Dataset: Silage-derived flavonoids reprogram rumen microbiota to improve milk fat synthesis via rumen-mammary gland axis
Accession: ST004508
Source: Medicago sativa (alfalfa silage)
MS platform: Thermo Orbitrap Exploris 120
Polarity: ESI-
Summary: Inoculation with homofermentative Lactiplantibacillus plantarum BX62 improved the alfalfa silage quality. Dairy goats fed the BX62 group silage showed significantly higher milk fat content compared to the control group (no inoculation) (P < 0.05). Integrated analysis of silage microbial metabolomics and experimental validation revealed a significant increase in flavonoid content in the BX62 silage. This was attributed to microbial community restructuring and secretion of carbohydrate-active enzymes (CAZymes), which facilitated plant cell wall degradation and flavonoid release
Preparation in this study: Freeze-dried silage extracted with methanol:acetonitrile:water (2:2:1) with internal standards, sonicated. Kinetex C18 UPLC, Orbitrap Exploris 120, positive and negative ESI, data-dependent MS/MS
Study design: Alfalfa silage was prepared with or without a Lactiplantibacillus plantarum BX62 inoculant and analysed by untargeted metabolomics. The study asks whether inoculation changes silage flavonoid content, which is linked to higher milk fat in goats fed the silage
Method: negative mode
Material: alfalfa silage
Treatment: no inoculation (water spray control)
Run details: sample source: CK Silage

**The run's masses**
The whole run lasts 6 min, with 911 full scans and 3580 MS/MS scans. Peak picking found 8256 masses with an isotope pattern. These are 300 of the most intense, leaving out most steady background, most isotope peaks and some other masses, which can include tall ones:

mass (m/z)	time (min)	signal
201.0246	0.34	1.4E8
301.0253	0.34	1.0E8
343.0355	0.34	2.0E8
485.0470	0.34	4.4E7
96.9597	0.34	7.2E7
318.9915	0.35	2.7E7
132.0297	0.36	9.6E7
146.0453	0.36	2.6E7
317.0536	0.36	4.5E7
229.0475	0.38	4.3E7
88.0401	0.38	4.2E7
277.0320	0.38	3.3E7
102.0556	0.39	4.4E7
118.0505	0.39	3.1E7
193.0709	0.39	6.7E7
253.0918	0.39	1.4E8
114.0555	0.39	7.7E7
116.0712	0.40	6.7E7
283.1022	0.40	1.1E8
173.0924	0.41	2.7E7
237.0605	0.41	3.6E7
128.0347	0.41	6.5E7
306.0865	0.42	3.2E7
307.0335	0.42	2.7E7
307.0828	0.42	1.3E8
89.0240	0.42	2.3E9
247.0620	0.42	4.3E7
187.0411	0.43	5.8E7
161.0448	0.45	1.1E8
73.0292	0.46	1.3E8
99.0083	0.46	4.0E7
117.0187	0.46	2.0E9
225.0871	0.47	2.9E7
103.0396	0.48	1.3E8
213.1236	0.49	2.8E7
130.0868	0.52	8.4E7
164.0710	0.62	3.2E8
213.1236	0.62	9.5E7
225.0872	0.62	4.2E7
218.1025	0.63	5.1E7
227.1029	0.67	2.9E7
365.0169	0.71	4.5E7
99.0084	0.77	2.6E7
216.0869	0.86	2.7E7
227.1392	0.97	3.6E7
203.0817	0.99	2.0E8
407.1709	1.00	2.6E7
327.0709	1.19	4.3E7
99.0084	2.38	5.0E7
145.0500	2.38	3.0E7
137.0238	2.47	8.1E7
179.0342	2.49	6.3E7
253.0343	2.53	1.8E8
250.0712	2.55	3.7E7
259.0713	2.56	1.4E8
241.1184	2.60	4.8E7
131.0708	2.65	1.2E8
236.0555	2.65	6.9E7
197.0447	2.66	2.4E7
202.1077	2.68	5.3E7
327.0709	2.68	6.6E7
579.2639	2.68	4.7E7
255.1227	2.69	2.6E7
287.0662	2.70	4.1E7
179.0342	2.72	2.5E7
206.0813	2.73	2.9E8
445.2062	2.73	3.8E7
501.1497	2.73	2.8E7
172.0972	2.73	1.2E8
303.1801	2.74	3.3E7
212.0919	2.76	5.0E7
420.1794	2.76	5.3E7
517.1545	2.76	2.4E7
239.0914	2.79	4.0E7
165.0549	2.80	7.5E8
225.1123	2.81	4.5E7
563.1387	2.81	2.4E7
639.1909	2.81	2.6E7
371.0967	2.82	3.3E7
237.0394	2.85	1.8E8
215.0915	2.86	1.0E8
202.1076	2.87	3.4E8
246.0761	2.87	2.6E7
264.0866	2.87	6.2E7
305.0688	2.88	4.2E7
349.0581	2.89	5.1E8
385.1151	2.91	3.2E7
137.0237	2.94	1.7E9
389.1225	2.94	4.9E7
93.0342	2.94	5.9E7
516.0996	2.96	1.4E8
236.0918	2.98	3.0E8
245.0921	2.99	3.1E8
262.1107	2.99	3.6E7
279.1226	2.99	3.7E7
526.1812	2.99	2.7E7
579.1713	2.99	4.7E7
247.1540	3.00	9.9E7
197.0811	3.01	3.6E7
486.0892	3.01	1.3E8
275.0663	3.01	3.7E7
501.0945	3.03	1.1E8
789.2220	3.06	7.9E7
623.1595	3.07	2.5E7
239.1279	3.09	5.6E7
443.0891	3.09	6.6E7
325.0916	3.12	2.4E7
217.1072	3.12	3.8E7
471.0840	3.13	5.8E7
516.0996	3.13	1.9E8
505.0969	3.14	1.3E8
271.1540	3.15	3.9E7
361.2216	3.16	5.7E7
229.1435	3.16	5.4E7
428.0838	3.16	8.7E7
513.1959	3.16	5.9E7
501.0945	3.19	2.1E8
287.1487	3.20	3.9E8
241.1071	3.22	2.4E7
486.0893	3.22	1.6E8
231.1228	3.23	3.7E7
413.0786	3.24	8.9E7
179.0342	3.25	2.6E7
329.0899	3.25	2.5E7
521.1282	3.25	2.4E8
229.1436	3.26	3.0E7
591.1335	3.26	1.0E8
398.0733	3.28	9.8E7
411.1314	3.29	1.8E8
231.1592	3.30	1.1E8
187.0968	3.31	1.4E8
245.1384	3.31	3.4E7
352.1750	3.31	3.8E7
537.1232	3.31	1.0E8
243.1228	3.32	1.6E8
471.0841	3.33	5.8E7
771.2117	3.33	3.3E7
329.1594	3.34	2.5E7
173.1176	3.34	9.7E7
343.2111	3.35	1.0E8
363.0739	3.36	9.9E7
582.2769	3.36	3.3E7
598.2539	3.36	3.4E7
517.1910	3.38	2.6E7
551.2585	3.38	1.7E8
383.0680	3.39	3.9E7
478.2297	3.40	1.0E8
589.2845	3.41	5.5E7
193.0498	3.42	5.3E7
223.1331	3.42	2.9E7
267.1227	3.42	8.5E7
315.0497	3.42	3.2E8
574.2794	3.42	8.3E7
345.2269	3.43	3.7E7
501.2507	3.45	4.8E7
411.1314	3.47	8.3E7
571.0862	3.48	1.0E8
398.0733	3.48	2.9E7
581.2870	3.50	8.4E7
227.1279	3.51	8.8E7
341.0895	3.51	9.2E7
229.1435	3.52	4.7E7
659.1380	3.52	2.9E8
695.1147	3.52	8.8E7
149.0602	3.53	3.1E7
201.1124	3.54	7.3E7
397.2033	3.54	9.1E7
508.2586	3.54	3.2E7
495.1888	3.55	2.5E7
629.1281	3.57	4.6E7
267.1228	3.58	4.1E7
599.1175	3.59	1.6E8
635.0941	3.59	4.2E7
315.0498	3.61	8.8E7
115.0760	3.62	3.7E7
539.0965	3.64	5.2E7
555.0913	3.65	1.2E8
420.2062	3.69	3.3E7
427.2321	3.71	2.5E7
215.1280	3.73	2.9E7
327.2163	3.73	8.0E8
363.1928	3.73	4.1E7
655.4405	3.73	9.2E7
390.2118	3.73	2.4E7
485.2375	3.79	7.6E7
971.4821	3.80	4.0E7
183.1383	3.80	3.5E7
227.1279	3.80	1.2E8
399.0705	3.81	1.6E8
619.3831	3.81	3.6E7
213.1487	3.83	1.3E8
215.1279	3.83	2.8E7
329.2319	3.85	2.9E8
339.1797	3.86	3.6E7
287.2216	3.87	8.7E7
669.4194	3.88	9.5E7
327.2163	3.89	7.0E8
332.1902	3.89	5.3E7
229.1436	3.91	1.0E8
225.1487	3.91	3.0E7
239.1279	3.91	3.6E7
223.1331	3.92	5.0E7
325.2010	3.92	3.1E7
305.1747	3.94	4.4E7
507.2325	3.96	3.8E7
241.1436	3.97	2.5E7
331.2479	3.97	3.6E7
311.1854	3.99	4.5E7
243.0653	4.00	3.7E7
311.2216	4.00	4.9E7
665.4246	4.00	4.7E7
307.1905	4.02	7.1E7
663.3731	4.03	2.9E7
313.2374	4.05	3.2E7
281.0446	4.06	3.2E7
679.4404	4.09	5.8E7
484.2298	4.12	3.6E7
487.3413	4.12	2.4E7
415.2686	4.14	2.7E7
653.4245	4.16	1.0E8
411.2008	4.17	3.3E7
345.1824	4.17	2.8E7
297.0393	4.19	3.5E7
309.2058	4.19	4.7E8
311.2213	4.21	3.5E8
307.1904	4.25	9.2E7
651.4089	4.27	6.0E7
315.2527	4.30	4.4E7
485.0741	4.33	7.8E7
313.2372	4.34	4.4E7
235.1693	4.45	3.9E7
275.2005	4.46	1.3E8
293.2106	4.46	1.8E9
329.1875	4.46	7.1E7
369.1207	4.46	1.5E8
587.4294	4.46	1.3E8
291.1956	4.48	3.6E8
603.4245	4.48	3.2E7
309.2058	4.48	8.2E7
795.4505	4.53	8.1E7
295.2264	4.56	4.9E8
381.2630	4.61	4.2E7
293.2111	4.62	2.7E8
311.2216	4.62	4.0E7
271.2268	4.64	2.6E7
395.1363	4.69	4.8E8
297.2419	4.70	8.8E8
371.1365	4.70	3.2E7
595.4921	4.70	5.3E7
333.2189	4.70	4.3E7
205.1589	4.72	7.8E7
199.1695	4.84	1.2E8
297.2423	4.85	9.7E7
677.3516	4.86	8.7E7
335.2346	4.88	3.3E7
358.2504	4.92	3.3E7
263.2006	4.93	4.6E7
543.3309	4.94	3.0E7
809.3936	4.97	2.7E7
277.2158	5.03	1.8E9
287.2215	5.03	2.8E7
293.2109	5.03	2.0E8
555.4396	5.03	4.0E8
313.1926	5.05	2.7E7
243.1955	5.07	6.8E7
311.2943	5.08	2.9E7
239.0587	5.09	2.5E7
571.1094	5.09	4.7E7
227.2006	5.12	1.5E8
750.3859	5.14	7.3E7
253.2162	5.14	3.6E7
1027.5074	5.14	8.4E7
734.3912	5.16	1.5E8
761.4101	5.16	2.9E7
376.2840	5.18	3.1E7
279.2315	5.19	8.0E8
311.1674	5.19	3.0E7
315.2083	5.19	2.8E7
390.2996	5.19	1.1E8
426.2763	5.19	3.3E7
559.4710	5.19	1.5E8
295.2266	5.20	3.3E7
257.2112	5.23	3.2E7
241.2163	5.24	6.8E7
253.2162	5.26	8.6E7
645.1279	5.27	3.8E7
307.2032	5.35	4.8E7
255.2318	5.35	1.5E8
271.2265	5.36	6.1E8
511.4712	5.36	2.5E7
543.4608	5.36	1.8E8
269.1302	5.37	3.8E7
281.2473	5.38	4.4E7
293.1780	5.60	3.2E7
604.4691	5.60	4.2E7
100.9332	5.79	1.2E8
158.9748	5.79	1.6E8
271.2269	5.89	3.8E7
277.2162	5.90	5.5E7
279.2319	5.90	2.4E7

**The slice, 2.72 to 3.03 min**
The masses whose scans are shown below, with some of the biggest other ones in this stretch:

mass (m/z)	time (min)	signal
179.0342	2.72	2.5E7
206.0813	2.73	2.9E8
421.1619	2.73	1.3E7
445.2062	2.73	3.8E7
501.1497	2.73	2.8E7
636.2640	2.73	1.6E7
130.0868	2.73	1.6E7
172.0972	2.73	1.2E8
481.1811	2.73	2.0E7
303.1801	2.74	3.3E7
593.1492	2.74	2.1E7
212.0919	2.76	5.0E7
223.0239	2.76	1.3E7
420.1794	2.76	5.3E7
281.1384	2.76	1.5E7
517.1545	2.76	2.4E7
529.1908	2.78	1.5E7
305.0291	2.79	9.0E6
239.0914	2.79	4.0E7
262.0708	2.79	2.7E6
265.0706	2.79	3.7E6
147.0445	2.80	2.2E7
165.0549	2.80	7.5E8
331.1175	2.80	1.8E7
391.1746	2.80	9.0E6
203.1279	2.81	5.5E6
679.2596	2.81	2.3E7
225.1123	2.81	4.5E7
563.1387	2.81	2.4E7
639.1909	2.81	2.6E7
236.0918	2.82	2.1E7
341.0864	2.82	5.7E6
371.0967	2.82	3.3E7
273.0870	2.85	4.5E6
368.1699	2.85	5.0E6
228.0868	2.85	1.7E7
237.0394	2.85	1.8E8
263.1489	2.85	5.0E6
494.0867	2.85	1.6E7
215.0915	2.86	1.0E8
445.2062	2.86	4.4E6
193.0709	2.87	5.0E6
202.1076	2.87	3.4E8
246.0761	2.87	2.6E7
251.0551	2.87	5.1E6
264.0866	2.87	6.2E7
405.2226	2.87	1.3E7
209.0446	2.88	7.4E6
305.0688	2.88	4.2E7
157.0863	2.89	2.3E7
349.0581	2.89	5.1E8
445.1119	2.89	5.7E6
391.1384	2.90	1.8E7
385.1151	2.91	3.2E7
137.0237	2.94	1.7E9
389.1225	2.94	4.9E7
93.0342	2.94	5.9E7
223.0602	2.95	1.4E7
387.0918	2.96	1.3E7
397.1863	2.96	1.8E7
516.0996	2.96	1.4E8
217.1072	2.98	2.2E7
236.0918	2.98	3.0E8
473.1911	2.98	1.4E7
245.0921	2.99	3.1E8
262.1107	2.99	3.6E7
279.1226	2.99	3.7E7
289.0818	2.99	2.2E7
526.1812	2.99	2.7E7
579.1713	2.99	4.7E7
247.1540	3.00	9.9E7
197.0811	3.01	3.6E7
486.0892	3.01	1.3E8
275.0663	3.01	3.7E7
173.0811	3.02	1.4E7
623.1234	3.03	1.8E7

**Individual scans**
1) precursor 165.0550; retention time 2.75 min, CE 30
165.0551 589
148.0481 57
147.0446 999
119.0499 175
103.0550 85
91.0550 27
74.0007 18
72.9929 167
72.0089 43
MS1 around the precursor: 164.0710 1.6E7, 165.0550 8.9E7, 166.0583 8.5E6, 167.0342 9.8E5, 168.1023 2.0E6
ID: Level 2: 3-phenyllactic acid | C9H10O3 | [M-H]- | C(=O)(O)C(O)Cc1ccccc1 The isomer Tropic acid (O=C(O)C(CO)c1ccccc1) fits about as well.
Peak formulas, by exact mass:
  165.0551 C9H9O3- (precursor)
  147.0446 C9H7O2- (H2O lost)
  119.0499 C8H7O- (CH2O2 lost)
  103.0550 C8H7- (CH2O3 lost)
  91.0550 C7H7- (C2H2O3 lost)
  72.9929 C2HO3- (C7H8 lost)

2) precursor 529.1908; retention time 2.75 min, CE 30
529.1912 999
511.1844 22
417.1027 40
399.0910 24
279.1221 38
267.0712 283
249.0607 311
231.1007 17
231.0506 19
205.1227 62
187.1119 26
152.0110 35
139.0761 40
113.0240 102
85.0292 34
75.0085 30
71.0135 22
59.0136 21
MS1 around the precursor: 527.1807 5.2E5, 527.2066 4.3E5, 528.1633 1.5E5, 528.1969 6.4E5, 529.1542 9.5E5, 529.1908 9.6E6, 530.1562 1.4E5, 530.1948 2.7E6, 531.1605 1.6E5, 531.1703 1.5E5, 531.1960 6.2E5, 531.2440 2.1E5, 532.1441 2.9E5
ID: The ion is C24H33O13-. Estimated probability 0.99.
Peak formulas, by exact mass:
  529.1912 C24H33O13- (precursor)
  417.1027 C17H21O12- (C7H12O lost)
  399.0910 C17H19O11- (C7H14O2 lost)
  279.1221 C15H19O5-
  267.0712 C9H15O9-
  249.0607 C9H13O8-
  231.0506 C9H11O7-
  205.1227 C13H17O2-
  187.1119 C13H15O-
  152.0110 C7H4O4-•
  139.0761 C8H11O2-
  113.0240 C5H5O3-
  85.0292 C4H5O2-
  75.0085 C2H3O3-
  71.0135 C3H3O2-
  59.0136 C2H3O2-

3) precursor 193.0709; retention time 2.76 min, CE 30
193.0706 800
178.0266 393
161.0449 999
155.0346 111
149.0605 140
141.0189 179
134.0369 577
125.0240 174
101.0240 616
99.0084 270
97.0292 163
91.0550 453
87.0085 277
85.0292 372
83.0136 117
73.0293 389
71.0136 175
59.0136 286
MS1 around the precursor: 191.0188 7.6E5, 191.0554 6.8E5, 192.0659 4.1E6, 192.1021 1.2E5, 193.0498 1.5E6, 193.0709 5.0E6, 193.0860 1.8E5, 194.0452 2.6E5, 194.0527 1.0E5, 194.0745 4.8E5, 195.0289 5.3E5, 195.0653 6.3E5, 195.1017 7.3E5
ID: [M-H]- of C7H14O6; probably Quebrachitol, COC1C(O)C(O)C(O)C(O)C1O or a near isomer. Estimated probability 0.76.
Peak formulas, by exact mass:
  193.0706 C7H13O6- (precursor)
  161.0449 C6H9O5- (CH4O lost)
  141.0189 C6H5O4-
  125.0240 C6H5O3-
  101.0240 C4H5O3- (C3H8O3 lost)
  99.0084 C4H3O3-
  97.0292 C5H5O2-
  87.0085 C3H3O3- (C4H10O3 lost)
  85.0292 C4H5O2- (C3H8O4 lost)
  83.0136 C4H3O2-
  73.0293 C3H5O2- (C4H8O4 lost)
  71.0136 C3H3O2- (C4H10O4 lost)
  59.0136 C2H3O2- (C5H10O4 lost)

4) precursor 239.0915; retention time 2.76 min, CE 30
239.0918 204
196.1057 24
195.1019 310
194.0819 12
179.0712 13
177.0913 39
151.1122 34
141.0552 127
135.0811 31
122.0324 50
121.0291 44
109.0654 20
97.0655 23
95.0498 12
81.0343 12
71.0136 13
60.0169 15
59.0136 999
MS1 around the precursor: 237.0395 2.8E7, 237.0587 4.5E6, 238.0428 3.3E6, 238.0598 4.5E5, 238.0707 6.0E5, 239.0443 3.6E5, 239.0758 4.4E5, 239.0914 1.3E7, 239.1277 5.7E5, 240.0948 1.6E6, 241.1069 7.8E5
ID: Likely formula C12H16O5 ([M-H]-, ion C12H15O5-). Estimated probability 0.99.
Peak formulas, by exact mass:
  239.0918 C12H15O5- (precursor)
  195.1019 C11H15O3- (CO2 lost)
  141.0552 C7H9O3- (C5H6O2 lost)
  121.0291 C7H5O2- (C5H10O3 lost)
  59.0136 C2H3O2- (C10H12O3 lost)
Structure candidates for C12H16O5 [M-H]-, most likely first:
  O=C(O)CC=CCC1C(=O)CCC1CC(=O)O (in silico): 12%
  2-carboxyethyl-5-furanpentanoic acid, O=C(O)CCCCc1ccc(CCC(=O)O)o1: 7%
  O=C(O)CC1CCC2OC3CC2(CCC3=O)O1: 7%
  O=C(O)CC1CCC2OC3CC2(CC2OC23)O1: 5%
  3-methyl-5-carboxypropyl-2-furanpropanoic acid, Cc1cc(CCCC(=O)O)oc1CCC(=O)O: 3%
  none of these: 66%

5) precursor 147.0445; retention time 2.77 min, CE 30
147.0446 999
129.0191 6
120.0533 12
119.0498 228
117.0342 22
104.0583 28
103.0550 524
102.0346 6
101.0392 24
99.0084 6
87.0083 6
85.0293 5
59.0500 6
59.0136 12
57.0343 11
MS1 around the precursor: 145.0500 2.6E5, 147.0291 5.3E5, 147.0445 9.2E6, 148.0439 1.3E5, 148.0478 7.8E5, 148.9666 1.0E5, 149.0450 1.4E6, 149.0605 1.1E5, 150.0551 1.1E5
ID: Elutes with scan 1, and the two masses fit one molecule, C9H10O3, as [M-H]- there and [M-H-H2O]- here. That would make the ion C9H7O2-.
Peak formulas, by exact mass:
  147.0446 C9H7O2- (precursor)
  119.0498 C8H7O- (CO lost)
  117.0342 C8H5O- (CH2O lost)
  103.0550 C8H7- (CO2 lost)
  101.0392 C8H5- (CH2O2 lost)

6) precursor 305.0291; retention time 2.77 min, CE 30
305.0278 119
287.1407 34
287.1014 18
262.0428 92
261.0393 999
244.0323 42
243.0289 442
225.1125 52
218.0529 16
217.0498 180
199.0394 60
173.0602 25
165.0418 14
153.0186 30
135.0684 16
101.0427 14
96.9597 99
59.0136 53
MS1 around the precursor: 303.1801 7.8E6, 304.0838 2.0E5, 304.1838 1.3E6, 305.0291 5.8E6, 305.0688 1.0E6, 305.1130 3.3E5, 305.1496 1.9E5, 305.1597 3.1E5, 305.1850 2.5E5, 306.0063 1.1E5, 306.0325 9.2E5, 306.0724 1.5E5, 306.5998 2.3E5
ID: Likely formula C14H10O8 ([M-H]-, ion C14H9O8-). Estimated probability 0.99.
Peak formulas, by exact mass:
  305.0278 C14H9O8- (precursor)
  261.0393 C13H9O6- (CO2 lost)
  243.0289 C13H7O5- (CH2O3 lost)
  217.0498 C12H9O4- (C2O4 lost)
  199.0394 C12H7O3- (C2H2O5 lost)
  59.0136 C2H3O2-

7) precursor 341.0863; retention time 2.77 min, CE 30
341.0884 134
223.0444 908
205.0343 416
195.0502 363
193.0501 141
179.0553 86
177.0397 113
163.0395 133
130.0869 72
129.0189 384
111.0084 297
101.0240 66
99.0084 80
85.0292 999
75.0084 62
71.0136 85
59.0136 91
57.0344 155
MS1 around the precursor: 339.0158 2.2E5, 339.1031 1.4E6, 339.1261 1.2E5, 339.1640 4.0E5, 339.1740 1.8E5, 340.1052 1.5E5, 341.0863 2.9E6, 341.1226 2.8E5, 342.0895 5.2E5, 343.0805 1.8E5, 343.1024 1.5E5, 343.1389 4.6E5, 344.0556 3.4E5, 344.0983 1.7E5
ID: Likely formula C15H18O9 ([M-H]-, ion C15H17O9-). Estimated probability 0.96.
Peak formulas, by exact mass:
  341.0884 C15H17O9- (precursor)
  223.0444 C7H11O8- (C8H6O lost)
  205.0343 C7H9O7- (C8H8O2 lost)
  195.0502 C6H11O7- (C9H6O2 lost)
  193.0501 C10H9O4- (C5H8O5 lost)
  179.0553 C6H11O6- (C9H6O3 lost)
  177.0397 C6H9O6- (C9H8O3 lost)
  163.0395 C9H7O3- (C6H10O6 lost)
  129.0189 C5H5O4-
  111.0084 C5H3O3-
  101.0240 C4H5O3-
  99.0084 C4H3O3-
  85.0292 C4H5O2-
  75.0084 C2H3O3-
  71.0136 C3H3O2-
  59.0136 C2H3O2-
  57.0344 C3H5O-

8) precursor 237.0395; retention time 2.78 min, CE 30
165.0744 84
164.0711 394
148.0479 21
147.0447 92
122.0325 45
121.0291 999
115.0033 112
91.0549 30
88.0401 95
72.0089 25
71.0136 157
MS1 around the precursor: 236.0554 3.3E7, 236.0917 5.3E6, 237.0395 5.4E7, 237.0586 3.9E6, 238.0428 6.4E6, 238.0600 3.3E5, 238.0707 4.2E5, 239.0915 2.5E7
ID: Tentatively 2-(benzoyloxy)butanedioic acid, O=C(O)CC(OC(=O)c1ccccc1)C(=O)O (C11H10O6, [M-H]-). Estimated probability 0.65.
Peak formulas, by exact mass:
  147.0447 C9H7O2- (C2H2O4 lost)
  121.0291 C7H5O2- (C4H4O4 lost)
  115.0033 C4H3O4- (C7H6O2 lost)
  71.0136 C3H3O2- (C8H6O4 lost)
Structure candidates for C11H10O6 [M-H]-, most likely first:
  2-(benzoyloxy)butanedioic acid, O=C(O)CC(OC(=O)c1ccccc1)C(=O)O: 65%
  none of these: 35%

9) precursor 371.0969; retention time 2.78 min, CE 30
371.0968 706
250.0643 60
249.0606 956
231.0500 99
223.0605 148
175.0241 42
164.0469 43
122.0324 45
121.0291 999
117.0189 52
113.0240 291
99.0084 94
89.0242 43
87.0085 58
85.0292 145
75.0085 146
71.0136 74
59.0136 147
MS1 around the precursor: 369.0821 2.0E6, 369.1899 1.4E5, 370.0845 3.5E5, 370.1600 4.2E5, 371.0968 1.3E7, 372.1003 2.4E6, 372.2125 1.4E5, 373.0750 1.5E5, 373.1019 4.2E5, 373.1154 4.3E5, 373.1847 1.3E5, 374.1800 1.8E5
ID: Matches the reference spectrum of 6-(3-benzoyloxy-2-hydroxypropoxy)-3,4,5-trihydroxyoxane-2-carboxylic acid. Formula C16H20O10, ion [M-H]-, structure O=C(OCC(O)COC1OC(C(=O)O)C(O)C(O)C1O)c1ccccc1. Isomers are not excluded.
Peak formulas, by exact mass:
  371.0968 C16H19O10- (precursor)
  249.0606 C9H13O8- (C7H6O2 lost)
  231.0500 C9H11O7- (C7H8O3 lost)
  175.0241 C6H7O6- (C10H12O4 lost)
  121.0291 C7H5O2-
  117.0189 C4H5O4-
  113.0240 C5H5O3-
  99.0084 C4H3O3-
  89.0242 C3H5O3-
  87.0085 C3H3O3-
  85.0292 C4H5O2-
  75.0085 C2H3O3-
  71.0136 C3H3O2-
  59.0136 C2H3O2-

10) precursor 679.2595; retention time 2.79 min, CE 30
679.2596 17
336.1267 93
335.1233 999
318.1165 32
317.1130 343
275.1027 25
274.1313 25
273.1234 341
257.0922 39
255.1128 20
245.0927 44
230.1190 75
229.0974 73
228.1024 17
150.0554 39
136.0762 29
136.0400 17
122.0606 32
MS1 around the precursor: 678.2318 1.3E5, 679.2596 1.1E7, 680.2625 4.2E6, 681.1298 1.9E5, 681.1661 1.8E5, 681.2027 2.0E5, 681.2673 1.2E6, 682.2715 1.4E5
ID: Ranked ion formulas (unconfirmed): C34H39N4O11- 0.11.

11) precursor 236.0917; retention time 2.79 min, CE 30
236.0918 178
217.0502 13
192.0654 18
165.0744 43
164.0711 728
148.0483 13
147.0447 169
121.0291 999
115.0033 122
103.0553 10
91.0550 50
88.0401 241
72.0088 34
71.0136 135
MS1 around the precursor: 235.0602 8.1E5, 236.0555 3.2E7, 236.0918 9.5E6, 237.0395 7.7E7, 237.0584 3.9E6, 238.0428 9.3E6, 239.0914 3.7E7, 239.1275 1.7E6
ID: [M-H]- of C12H15NO4; a weak lead is N-lactoyl-phenylalanine, CC(O)C(=O)NC(Cc1ccccc1)C(=O)O or something close to it. Estimated probability 0.60. The spectrum may be mixed.
Peak formulas, by exact mass:
  236.0918 C12H14NO4- (precursor)
  164.0711 C9H10NO2- (C3H4O2 lost)
  147.0447 C9H7O2- (C3H7NO2 lost)
  121.0291 C7H5O2- (C5H9NO2 lost)
  115.0033 C4H3O4- (C8H11N lost)
  91.0550 C7H7- (C5H7NO4 lost)
  88.0401 C3H6NO2- (C9H8O2 lost)
  71.0136 C3H3O2- (C9H11NO2 lost)
Structure candidates for C12H15NO4 [M-H]-, most likely first:
  N-lactoyl-phenylalanine, CC(O)C(=O)NC(Cc1ccccc1)C(=O)O: 9%
  1-carboxyethylphenylalanine, CC(NC(Cc1ccccc1)C(=O)O)C(=O)O: 6%
  none of these: 85%

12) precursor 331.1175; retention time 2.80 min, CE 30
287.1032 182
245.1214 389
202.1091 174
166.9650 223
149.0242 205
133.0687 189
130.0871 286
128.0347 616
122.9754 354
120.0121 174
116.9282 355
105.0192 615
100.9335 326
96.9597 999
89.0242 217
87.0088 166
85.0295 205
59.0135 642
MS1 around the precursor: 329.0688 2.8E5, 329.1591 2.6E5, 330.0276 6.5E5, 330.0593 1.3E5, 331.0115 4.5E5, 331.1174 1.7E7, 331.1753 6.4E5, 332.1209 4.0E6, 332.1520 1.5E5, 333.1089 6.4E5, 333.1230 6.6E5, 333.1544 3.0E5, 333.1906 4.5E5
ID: The ion is C18H19O6-. Another ion of the same compound would help confirm this.

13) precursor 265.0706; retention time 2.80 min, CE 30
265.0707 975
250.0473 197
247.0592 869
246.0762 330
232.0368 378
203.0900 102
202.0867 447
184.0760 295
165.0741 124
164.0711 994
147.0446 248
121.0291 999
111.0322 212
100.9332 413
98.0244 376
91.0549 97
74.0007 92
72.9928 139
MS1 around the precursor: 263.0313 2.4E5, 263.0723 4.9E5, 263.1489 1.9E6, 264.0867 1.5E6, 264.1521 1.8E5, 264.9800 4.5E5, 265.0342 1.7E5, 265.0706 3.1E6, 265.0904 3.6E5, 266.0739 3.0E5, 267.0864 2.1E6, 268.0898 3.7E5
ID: Ion formula probably C13H13O6-.

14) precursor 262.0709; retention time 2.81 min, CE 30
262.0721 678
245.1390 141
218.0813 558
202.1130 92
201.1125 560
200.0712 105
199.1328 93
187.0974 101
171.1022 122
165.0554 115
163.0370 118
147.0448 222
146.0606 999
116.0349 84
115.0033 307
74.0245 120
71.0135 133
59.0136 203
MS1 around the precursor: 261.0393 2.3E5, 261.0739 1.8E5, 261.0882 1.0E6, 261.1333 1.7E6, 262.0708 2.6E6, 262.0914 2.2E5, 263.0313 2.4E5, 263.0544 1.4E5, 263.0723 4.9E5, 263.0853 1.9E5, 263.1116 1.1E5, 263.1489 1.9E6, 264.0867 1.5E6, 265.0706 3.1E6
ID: Likely formula C13H13NO5 ([M-H]-, ion C13H12NO5-). Estimated probability 0.78.
Peak formulas, by exact mass:
  262.0721 C13H12NO5- (precursor)
  218.0813 C12H12NO3- (CO2 lost)
  200.0712 C12H10NO2- (CH2O3 lost)
  165.0554 C9H9O3- (C4H3NO2 lost)
  147.0448 C9H7O2- (C4H5NO3 lost)
  146.0606 C9H8NO- (C4H4O4 lost)
  116.0349 C4H6NO3- (C9H6O2 lost)
  115.0033 C4H3O4- (C9H9NO lost)
  74.0245 C2H4NO2- (C11H8O3 lost)
  71.0135 C3H3O2- (C10H9NO3 lost)
  59.0136 C2H3O2-
Structure candidates for C13H13NO5 [M-H]-, most likely first:
  2-[[(E)-3-phenylprop-2-enoyl]amino]butanedioic acid, O=C(O)CC(NC(=O)C=Cc1ccccc1)C(=O)O: 21%
  O=C(O)CCC(C(=O)O)N1Cc2ccccc2C1=O: 11%
  none of these: 68%

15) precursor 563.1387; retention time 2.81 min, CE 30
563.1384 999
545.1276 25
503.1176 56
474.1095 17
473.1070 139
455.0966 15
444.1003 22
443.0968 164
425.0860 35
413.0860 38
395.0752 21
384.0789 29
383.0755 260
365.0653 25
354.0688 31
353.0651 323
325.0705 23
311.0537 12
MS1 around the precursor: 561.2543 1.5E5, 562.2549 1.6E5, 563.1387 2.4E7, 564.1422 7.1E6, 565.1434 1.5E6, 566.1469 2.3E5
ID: Neutral formula C26H28O14 ([M-H]-); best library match Isoschaftoside, SMILES O=c1cc(-c2ccc(O)cc2)oc2c(C3OC(CO)C(O)C(O)C3O)c(O)c(C3OCC(O)C(O)C3O)c(O)c12. The isomer Schaftoside (O=c1cc(-c2ccc(O)cc2)oc2c(C3OCC(O)C(O)C3O)c(O)c(C3OC(CO)C(O)C(O)C3O)c(O)c12) fits about as well.
Peak formulas, by exact mass:
  563.1384 C26H27O14- (precursor)
  545.1276 C26H25O13- (H2O lost)
  503.1176 C24H23O12- (C2H4O2 lost)
  473.1070 C23H21O11- (C3H6O3 lost)
  455.0966 C23H19O10- (C3H8O4 lost)
  443.0968 C22H19O10- (C4H8O4 lost)
  425.0860 C22H17O9- (C4H10O5 lost)
  413.0860 C21H17O9- (C5H10O5 lost)
  395.0752 C21H15O8- (C5H12O6 lost)
  383.0755 C20H15O8- (C6H12O6 lost)
  365.0653 C20H13O7- (C6H14O7 lost)
  353.0651 C19H13O7-
  325.0705 C18H13O6-

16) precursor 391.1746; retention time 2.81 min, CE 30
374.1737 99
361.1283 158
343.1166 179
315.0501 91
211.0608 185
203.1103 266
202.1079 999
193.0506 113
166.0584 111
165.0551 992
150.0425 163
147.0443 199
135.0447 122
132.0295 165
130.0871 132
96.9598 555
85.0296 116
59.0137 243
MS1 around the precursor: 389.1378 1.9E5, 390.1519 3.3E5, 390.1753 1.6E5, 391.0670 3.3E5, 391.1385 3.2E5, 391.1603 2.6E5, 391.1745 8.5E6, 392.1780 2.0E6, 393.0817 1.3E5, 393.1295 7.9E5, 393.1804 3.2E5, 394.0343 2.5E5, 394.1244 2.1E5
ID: Ion formula probably C21H27O7-.

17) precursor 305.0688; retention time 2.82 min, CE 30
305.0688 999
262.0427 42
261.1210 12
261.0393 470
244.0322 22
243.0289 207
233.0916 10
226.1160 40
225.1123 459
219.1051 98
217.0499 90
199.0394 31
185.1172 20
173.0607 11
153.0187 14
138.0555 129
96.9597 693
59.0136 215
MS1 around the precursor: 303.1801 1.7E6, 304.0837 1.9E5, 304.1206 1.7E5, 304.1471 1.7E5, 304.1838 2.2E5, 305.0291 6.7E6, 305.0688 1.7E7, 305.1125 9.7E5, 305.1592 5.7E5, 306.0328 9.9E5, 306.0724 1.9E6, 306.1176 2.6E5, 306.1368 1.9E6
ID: Likely formula C12H18O7S ([M-H]-, ion C12H17O7S-). Estimated probability 0.93.
Peak formulas, by exact mass:
  305.0688 C12H17O7S- (precursor)
  225.1123 C12H17O4- (SO3 lost)
  217.0499 C12H9O4-
  199.0394 C12H7O3-
  96.9597 HO4S-
  59.0136 C2H3O2-

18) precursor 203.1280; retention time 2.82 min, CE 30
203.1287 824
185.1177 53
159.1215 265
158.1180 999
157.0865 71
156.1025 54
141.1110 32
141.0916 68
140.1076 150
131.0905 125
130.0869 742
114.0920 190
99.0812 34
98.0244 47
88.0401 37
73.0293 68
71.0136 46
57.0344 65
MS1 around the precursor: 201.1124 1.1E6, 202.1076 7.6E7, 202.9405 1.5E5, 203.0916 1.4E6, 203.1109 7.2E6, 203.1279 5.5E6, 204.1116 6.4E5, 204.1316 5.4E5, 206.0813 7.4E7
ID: Ion formula probably C10H19O4-. The spectrum may be mixed.

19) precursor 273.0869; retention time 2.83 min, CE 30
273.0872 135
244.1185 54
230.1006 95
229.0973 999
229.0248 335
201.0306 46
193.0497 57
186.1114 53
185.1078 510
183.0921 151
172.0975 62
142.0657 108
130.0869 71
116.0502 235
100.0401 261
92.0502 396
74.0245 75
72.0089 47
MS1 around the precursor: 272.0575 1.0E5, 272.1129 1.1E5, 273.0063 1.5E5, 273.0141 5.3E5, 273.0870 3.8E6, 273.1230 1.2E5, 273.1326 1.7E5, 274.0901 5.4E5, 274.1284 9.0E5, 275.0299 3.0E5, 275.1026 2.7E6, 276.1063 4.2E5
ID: [M-H]- of C14H14N2O4; a weak lead is CC1(C(=O)O)NC(C(=O)O)Cc2c1[nH]c1ccccc21 or something close to it. Estimated probability 0.51.
Peak formulas, by exact mass:
  273.0872 C14H13N2O4- (precursor)
  229.0973 C13H13N2O2- (CO2 lost)
  193.0497 C10H9O4- (C4H4N2 lost)
  185.1078 C12H13N2- (C2O4 lost)
  183.0921 C12H11N2- (C2H2O4 lost)
  142.0657 C10H8N- (C4H5NO4 lost)
  116.0502 C8H6N- (C6H7NO4 lost)
  100.0401 C4H6NO2- (C10H7NO2 lost)
  92.0502 C6H6N- (C8H7NO4 lost)
  74.0245 C2H4NO2- (C12H9NO2 lost)
  72.0089 C2H2NO2-
Structure candidates for C14H14N2O4 [M-H]-, most likely first:
  CC1(C(=O)O)NC(C(=O)O)Cc2c1[nH]c1ccccc21: 39%
  none of these: 61%

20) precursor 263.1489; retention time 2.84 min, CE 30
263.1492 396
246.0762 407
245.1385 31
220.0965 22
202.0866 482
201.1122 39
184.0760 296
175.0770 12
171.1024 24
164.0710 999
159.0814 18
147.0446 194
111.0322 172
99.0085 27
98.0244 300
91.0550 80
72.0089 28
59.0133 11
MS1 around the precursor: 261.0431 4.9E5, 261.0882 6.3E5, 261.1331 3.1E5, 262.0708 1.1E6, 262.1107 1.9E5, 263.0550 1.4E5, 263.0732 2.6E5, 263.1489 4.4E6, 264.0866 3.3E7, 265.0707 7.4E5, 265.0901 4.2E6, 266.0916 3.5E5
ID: Ion formula probably C12H23O6-. Some main peaks are unassigned, so the spectrum may be mixed.

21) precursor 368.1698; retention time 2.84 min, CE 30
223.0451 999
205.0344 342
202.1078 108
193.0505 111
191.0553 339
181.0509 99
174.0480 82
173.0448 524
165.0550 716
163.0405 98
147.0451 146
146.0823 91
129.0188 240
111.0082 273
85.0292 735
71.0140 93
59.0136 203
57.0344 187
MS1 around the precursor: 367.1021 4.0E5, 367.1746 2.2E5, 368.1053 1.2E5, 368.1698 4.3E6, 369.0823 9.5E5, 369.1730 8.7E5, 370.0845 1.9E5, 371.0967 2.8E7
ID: By mass alone: 173.0448 C7H9O5-, 129.0188 C5H5O4-, 111.0082 C5H3O3-, 85.0292 C4H5O2-, 71.0140 C3H3O2-, 59.0136 C2H3O2-, 57.0344 C3H5O-.

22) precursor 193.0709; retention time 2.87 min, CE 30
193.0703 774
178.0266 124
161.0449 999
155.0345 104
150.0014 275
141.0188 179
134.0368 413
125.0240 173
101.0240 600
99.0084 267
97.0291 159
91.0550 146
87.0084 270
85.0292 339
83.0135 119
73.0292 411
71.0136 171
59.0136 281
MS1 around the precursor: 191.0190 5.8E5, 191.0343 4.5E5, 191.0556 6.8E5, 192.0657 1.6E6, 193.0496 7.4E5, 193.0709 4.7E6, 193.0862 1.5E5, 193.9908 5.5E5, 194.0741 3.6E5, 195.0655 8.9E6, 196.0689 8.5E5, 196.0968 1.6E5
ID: [M-H]- of C7H14O6; probably Quebrachitol, COC1C(O)C(O)C(O)C(O)C1O or a near isomer. Estimated probability 0.77. Likely class: Organooxygen compounds.
Peak formulas, by exact mass:
  193.0703 C7H13O6- (precursor)
  161.0449 C6H9O5- (CH4O lost)
  141.0188 C6H5O4-
  125.0240 C6H5O3-
  101.0240 C4H5O3- (C3H8O3 lost)
  99.0084 C4H3O3-
  97.0291 C5H5O2-
  87.0084 C3H3O3- (C4H10O3 lost)
  85.0292 C4H5O2- (C3H8O4 lost)
  83.0135 C4H3O2-
  73.0292 C3H5O2- (C4H8O4 lost)
  71.0136 C3H3O2- (C4H10O4 lost)
  59.0136 C2H3O2- (C5H10O4 lost)

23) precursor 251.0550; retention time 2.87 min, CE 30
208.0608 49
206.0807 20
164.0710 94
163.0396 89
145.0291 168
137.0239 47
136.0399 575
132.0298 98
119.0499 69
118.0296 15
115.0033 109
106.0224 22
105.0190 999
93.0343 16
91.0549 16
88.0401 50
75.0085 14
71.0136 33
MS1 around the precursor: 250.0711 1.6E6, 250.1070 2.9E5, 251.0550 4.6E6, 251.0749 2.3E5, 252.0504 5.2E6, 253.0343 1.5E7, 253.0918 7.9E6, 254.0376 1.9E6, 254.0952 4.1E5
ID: Likely formula C12H12O6 ([M-H]-, ion C12H11O6-). Estimated probability 1.00.
Peak formulas, by exact mass:
  163.0396 C9H7O3- (C3H4O3 lost)
  145.0291 C9H5O2- (C3H6O4 lost)
  137.0239 C7H5O3- (C5H6O3 lost)
  119.0499 C8H7O- (C4H4O5 lost)
  115.0033 C4H3O4- (C8H8O2 lost)
  105.0190 C3H5O4- (C9H6O2 lost)

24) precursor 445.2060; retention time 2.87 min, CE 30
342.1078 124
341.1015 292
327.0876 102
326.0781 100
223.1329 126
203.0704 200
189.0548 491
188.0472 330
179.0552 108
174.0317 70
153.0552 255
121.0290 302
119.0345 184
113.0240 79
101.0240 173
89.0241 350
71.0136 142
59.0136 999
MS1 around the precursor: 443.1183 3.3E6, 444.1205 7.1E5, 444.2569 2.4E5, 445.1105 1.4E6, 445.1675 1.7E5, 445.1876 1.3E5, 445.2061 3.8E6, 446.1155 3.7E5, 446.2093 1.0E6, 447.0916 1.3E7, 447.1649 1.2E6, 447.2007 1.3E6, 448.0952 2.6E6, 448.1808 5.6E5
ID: Ion formula probably C21H33O10-. Estimated probability 0.76.
Peak formulas, by exact mass:
  223.1329 C13H19O3-
  203.0704 C12H11O3-
  189.0548 C11H9O3-
  188.0472 C11H8O3-•
  179.0552 C6H11O6-
  153.0552 C8H9O3-
  121.0290 C7H5O2-
  119.0345 C4H7O4-
  113.0240 C5H5O3-
  101.0240 C4H5O3-
  89.0241 C3H5O3-
  71.0136 C3H3O2-
  59.0136 C2H3O2-

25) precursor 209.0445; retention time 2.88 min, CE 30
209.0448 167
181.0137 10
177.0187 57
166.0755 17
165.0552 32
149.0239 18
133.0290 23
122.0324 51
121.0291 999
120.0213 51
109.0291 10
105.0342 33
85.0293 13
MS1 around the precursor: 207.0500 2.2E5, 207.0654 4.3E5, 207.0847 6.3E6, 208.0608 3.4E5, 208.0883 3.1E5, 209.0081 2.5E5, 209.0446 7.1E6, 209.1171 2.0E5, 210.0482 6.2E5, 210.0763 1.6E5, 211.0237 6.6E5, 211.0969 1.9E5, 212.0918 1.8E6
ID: The ion is C10H9O5-. Estimated probability 1.00.
Peak formulas, by exact mass:
  209.0448 C10H9O5- (precursor)
  177.0187 C9H5O4- (CH4O lost)
  121.0291 C7H5O2- (C3H4O3 lost)

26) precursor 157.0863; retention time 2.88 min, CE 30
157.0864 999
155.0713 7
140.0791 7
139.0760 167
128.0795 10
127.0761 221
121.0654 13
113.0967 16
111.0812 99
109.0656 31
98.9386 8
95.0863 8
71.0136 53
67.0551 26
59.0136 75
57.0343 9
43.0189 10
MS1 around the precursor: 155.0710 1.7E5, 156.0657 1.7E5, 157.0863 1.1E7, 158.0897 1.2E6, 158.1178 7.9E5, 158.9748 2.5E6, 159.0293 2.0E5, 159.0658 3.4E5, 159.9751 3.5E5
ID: The ion is C8H13O3-. Estimated probability 1.00.
Peak formulas, by exact mass:
  157.0864 C8H13O3- (precursor)
  139.0760 C8H11O2- (H2O lost)
  127.0761 C7H11O2- (CH2O lost)
  121.0654 C8H9O- (2 H2O lost)
  113.0967 C7H13O- (CO2 lost)
  111.0812 C7H11O- (CH2O2 lost)
  109.0656 C7H9O- (CH4O2 lost)
  71.0136 C3H3O2- (C5H10O lost)
  67.0551 C5H7- (C3H6O3 lost)
  59.0136 C2H3O2- (C6H10O lost)
  43.0189 C2H3O- (C6H10O2 lost)

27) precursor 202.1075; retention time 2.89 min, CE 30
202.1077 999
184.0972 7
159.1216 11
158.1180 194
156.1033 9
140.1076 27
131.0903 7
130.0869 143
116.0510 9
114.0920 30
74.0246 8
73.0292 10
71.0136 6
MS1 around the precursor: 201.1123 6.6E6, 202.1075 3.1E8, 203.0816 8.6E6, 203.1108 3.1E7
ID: The ion is C9H16NO4-. Estimated probability 1.00. Likely class: Carboxylic acids and derivatives.
Peak formulas, by exact mass:
  202.1077 C9H16NO4- (precursor)
  158.1180 C8H16NO2- (CO2 lost)
  156.1033 C8H14NO2- (CH2O2 lost)
  140.1076 C8H14NO- (CH2O3 lost)
  130.0869 C6H12NO2- (C3H4O2 lost)
  116.0510 C8H6N-
  114.0920 C6H12NO- (C3H4O3 lost)
  73.0292 C3H5O2- (C6H11NO2 lost)

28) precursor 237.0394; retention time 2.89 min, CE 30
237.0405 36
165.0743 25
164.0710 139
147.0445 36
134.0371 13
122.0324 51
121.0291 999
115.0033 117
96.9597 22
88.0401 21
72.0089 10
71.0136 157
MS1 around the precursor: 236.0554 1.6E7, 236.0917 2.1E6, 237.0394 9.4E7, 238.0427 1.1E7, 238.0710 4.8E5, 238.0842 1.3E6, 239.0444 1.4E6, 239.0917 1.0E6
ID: Tentatively 2-(benzoyloxy)butanedioic acid, O=C(O)CC(OC(=O)c1ccccc1)C(=O)O (C11H10O6, [M-H]-). Estimated probability 0.68. Likely class: Benzene and substituted derivatives.
Peak formulas, by exact mass:
  237.0405 C11H9O6- (precursor)
  121.0291 C7H5O2- (C4H4O4 lost)
  115.0033 C4H3O4- (C7H6O2 lost)
  71.0136 C3H3O2- (C8H6O4 lost)
Structure candidates for C11H10O6 [M-H]-, most likely first:
  2-(benzoyloxy)butanedioic acid, O=C(O)CC(OC(=O)c1ccccc1)C(=O)O: 68%
  none of these: 32%

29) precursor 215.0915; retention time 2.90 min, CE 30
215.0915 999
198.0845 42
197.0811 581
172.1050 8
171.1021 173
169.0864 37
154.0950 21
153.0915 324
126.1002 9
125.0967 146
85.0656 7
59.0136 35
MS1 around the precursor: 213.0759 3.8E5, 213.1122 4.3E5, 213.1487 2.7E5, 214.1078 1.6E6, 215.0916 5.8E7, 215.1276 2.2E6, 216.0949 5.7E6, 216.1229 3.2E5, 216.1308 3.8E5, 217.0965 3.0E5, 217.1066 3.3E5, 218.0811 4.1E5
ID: The ion is C10H15O5-. Estimated probability 1.00.
Peak formulas, by exact mass:
  215.0915 C10H15O5- (precursor)
  197.0811 C10H13O4- (H2O lost)
  171.1021 C9H15O3- (CO2 lost)
  169.0864 C9H13O3- (CH2O2 lost)
  153.0915 C9H13O2- (CH2O3 lost)
  125.0967 C8H13O- (C2H2O4 lost)
  59.0136 C2H3O2- (C8H12O3 lost)

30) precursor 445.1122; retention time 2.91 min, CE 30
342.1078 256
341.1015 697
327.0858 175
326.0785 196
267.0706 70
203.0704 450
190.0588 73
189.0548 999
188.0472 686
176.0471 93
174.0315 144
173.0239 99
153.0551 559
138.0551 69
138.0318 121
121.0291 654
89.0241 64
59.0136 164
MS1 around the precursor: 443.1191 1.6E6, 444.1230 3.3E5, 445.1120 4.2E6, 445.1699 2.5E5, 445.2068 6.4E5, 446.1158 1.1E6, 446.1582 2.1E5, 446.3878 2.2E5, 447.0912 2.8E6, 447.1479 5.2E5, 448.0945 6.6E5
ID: Likely formula C22H22O10 ([M-H]-, ion C22H21O10-). Estimated probability 0.98.
Peak formulas, by exact mass:
  341.1015 C19H17O6- (C3H4O4 lost)
  327.0858 C18H15O6- (C4H6O4 lost)
  326.0785 C18H14O6-•
  203.0704 C12H11O3-
  189.0548 C11H9O3-
  188.0472 C11H8O3-•
  174.0315 C10H6O3-•
  153.0551 C8H9O3-
  138.0318 C7H6O3-•
  121.0291 C7H5O2-
  89.0241 C3H5O3-
  59.0136 C2H3O2-
Structure candidates for C22H22O10 [M-H]-, most likely first:
  COc1cc(C=C(C(=O)O)C(=Cc2cc(OC)c(O)c(OC)c2)C(=O)O)cc(OC)c1O: 44%
  COc1cc(C2OC(=O)C3C(c4cc(OC)c(O)c(OC)c4)OC(=O)C23)cc(OC)c1O: 18%
  COc1cc(C=C2C(=O)OC(c3cc(OC)c(O)c(OC)c3)C2C(=O)O)cc(OC)c1O: 10%
  COc1cc(C2c3c(cc(OC)c(O)c3OC)C=C(C(=O)O)C2C(=O)O)cc(OC)c1O: 8%
  none of these: 20%

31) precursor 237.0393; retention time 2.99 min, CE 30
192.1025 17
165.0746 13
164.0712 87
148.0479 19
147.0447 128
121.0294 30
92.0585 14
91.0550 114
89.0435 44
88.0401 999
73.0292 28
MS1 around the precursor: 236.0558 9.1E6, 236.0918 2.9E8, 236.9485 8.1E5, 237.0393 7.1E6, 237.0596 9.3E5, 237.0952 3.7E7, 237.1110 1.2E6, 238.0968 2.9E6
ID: Ion formula probably C11H9O6-. Some main peaks are unassigned, so the spectrum may be mixed. The spectrum may be mixed.

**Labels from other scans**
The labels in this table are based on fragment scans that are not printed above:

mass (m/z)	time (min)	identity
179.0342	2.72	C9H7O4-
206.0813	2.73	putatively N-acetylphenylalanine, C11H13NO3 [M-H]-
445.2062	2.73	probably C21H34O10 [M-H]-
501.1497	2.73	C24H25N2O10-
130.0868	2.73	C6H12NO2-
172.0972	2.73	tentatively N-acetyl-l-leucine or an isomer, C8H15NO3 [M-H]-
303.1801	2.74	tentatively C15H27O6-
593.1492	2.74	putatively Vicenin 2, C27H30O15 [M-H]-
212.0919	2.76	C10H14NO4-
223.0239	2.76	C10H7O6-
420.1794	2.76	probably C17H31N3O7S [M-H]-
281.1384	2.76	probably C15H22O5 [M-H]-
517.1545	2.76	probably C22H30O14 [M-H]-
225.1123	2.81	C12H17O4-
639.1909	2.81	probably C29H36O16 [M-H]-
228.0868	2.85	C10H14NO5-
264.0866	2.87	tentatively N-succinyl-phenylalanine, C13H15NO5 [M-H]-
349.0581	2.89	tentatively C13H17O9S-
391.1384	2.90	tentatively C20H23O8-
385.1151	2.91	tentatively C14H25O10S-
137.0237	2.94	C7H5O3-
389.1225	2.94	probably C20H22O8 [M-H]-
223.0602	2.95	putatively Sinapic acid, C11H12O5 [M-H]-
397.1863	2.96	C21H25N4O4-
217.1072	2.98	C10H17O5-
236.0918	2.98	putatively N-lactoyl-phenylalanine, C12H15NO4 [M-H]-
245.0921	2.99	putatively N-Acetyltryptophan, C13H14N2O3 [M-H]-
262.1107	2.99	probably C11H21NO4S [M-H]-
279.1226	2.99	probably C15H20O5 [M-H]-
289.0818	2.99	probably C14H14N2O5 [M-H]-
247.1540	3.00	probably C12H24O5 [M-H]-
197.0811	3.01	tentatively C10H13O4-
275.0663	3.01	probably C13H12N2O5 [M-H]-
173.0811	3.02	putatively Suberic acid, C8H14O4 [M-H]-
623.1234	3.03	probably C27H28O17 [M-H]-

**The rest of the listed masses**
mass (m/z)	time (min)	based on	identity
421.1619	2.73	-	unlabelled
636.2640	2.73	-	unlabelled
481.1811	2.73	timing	probably [M+Cl]- of the molecule that gives 445.2062 (C21H34O10)
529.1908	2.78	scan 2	C24H33O13-
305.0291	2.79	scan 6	probably C14H10O8 [M-H]-
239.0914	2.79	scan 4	probably C12H16O5 [M-H]-
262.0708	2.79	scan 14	probably C13H13NO5 [M-H]-
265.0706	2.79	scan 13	tentatively C13H13O6-
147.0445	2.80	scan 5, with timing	probably [M-H-H2O]- of the molecule that gives 165.0549 (putatively 3-phenyllactic acid or an isomer)
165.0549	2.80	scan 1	putatively 3-phenyllactic acid or an isomer, C9H10O3 [M-H]-
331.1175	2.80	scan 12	probably C18H19O6-
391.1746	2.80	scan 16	tentatively C21H27O7-
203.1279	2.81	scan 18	tentatively C10H19O4- (the spectrum may be mixed)
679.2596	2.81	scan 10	unlabelled
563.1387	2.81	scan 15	putatively Isoschaftoside or an isomer, C26H28O14 [M-H]-
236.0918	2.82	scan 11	tentatively N-lactoyl-phenylalanine or an isomer, C12H15NO4 [M-H]- (the spectrum may be mixed)
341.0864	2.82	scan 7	probably C15H18O9 [M-H]-
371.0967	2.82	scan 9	putatively 6-(3-benzoyloxy-2-hydroxypropoxy)-3,4,5-trihydroxyoxane-2-carboxylic acid or an isomer, C16H20O10 [M-H]-
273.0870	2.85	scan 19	tentatively CC1(C(=O)O)NC(C(=O)O)Cc2c1[nH]c1ccccc21 or an isomer, C14H14N2O4 [M-H]-
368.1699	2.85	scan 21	unlabelled
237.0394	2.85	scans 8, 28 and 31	tentatively 2-(benzoyloxy)butanedioic acid, C11H10O6 [M-H]-
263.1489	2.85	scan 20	tentatively C12H23O6- (the spectrum may be mixed)
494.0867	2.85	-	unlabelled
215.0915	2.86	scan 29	C10H15O5-
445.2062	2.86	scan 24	tentatively C21H33O10-
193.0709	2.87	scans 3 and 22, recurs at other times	likely Quebrachitol or an isomer, C7H14O6 [M-H]- (perhaps background, or a peak's tail)
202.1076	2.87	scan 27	C9H16NO4-
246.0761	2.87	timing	probably [M-H-H2O]- of the molecule that gives 264.0866 (tentatively N-succinyl-phenylalanine)
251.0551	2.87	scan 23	probably C12H12O6 [M-H]-
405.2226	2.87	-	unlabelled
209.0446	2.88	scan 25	C10H9O5-
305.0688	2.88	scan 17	probably C12H18O7S [M-H]-
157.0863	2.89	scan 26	C8H13O3-
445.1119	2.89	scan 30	probably C22H22O10 [M-H]-
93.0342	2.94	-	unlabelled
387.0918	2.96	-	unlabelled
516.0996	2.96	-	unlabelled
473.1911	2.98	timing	probably [2M-H]- of the molecule that gives 236.0918 (putatively N-lactoyl-phenylalanine)
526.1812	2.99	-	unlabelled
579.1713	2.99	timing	probably [2M-H]- of the molecule that gives 289.0818 (C14H14N2O5)
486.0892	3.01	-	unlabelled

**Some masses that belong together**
- At 2.73 min, 2 masses probably come from one molecule, C21H34O10: 445.2062 [M-H]- and 481.1811 [M+Cl]-.
- At 2.80 min, 2 masses probably come from one molecule, putatively 3-phenyllactic acid or an isomer (C9H10O3): 165.0549 [M-H]- and 147.0445 [M-H-H2O]-.
- At 2.87 min, 2 masses probably come from one molecule, tentatively N-succinyl-phenylalanine (C13H15NO5): 264.0866 [M-H]- and 246.0761 [M-H-H2O]-.
- At 2.98 min, 2 masses probably come from one molecule, putatively N-lactoyl-phenylalanine (C12H15NO4): 236.0918 [M-H]- and 473.1911 [2M-H]-.
- At 2.99 min, 2 masses probably come from one molecule, C14H14N2O5: 289.0818 [M-H]- and 579.1713 [2M-H]-.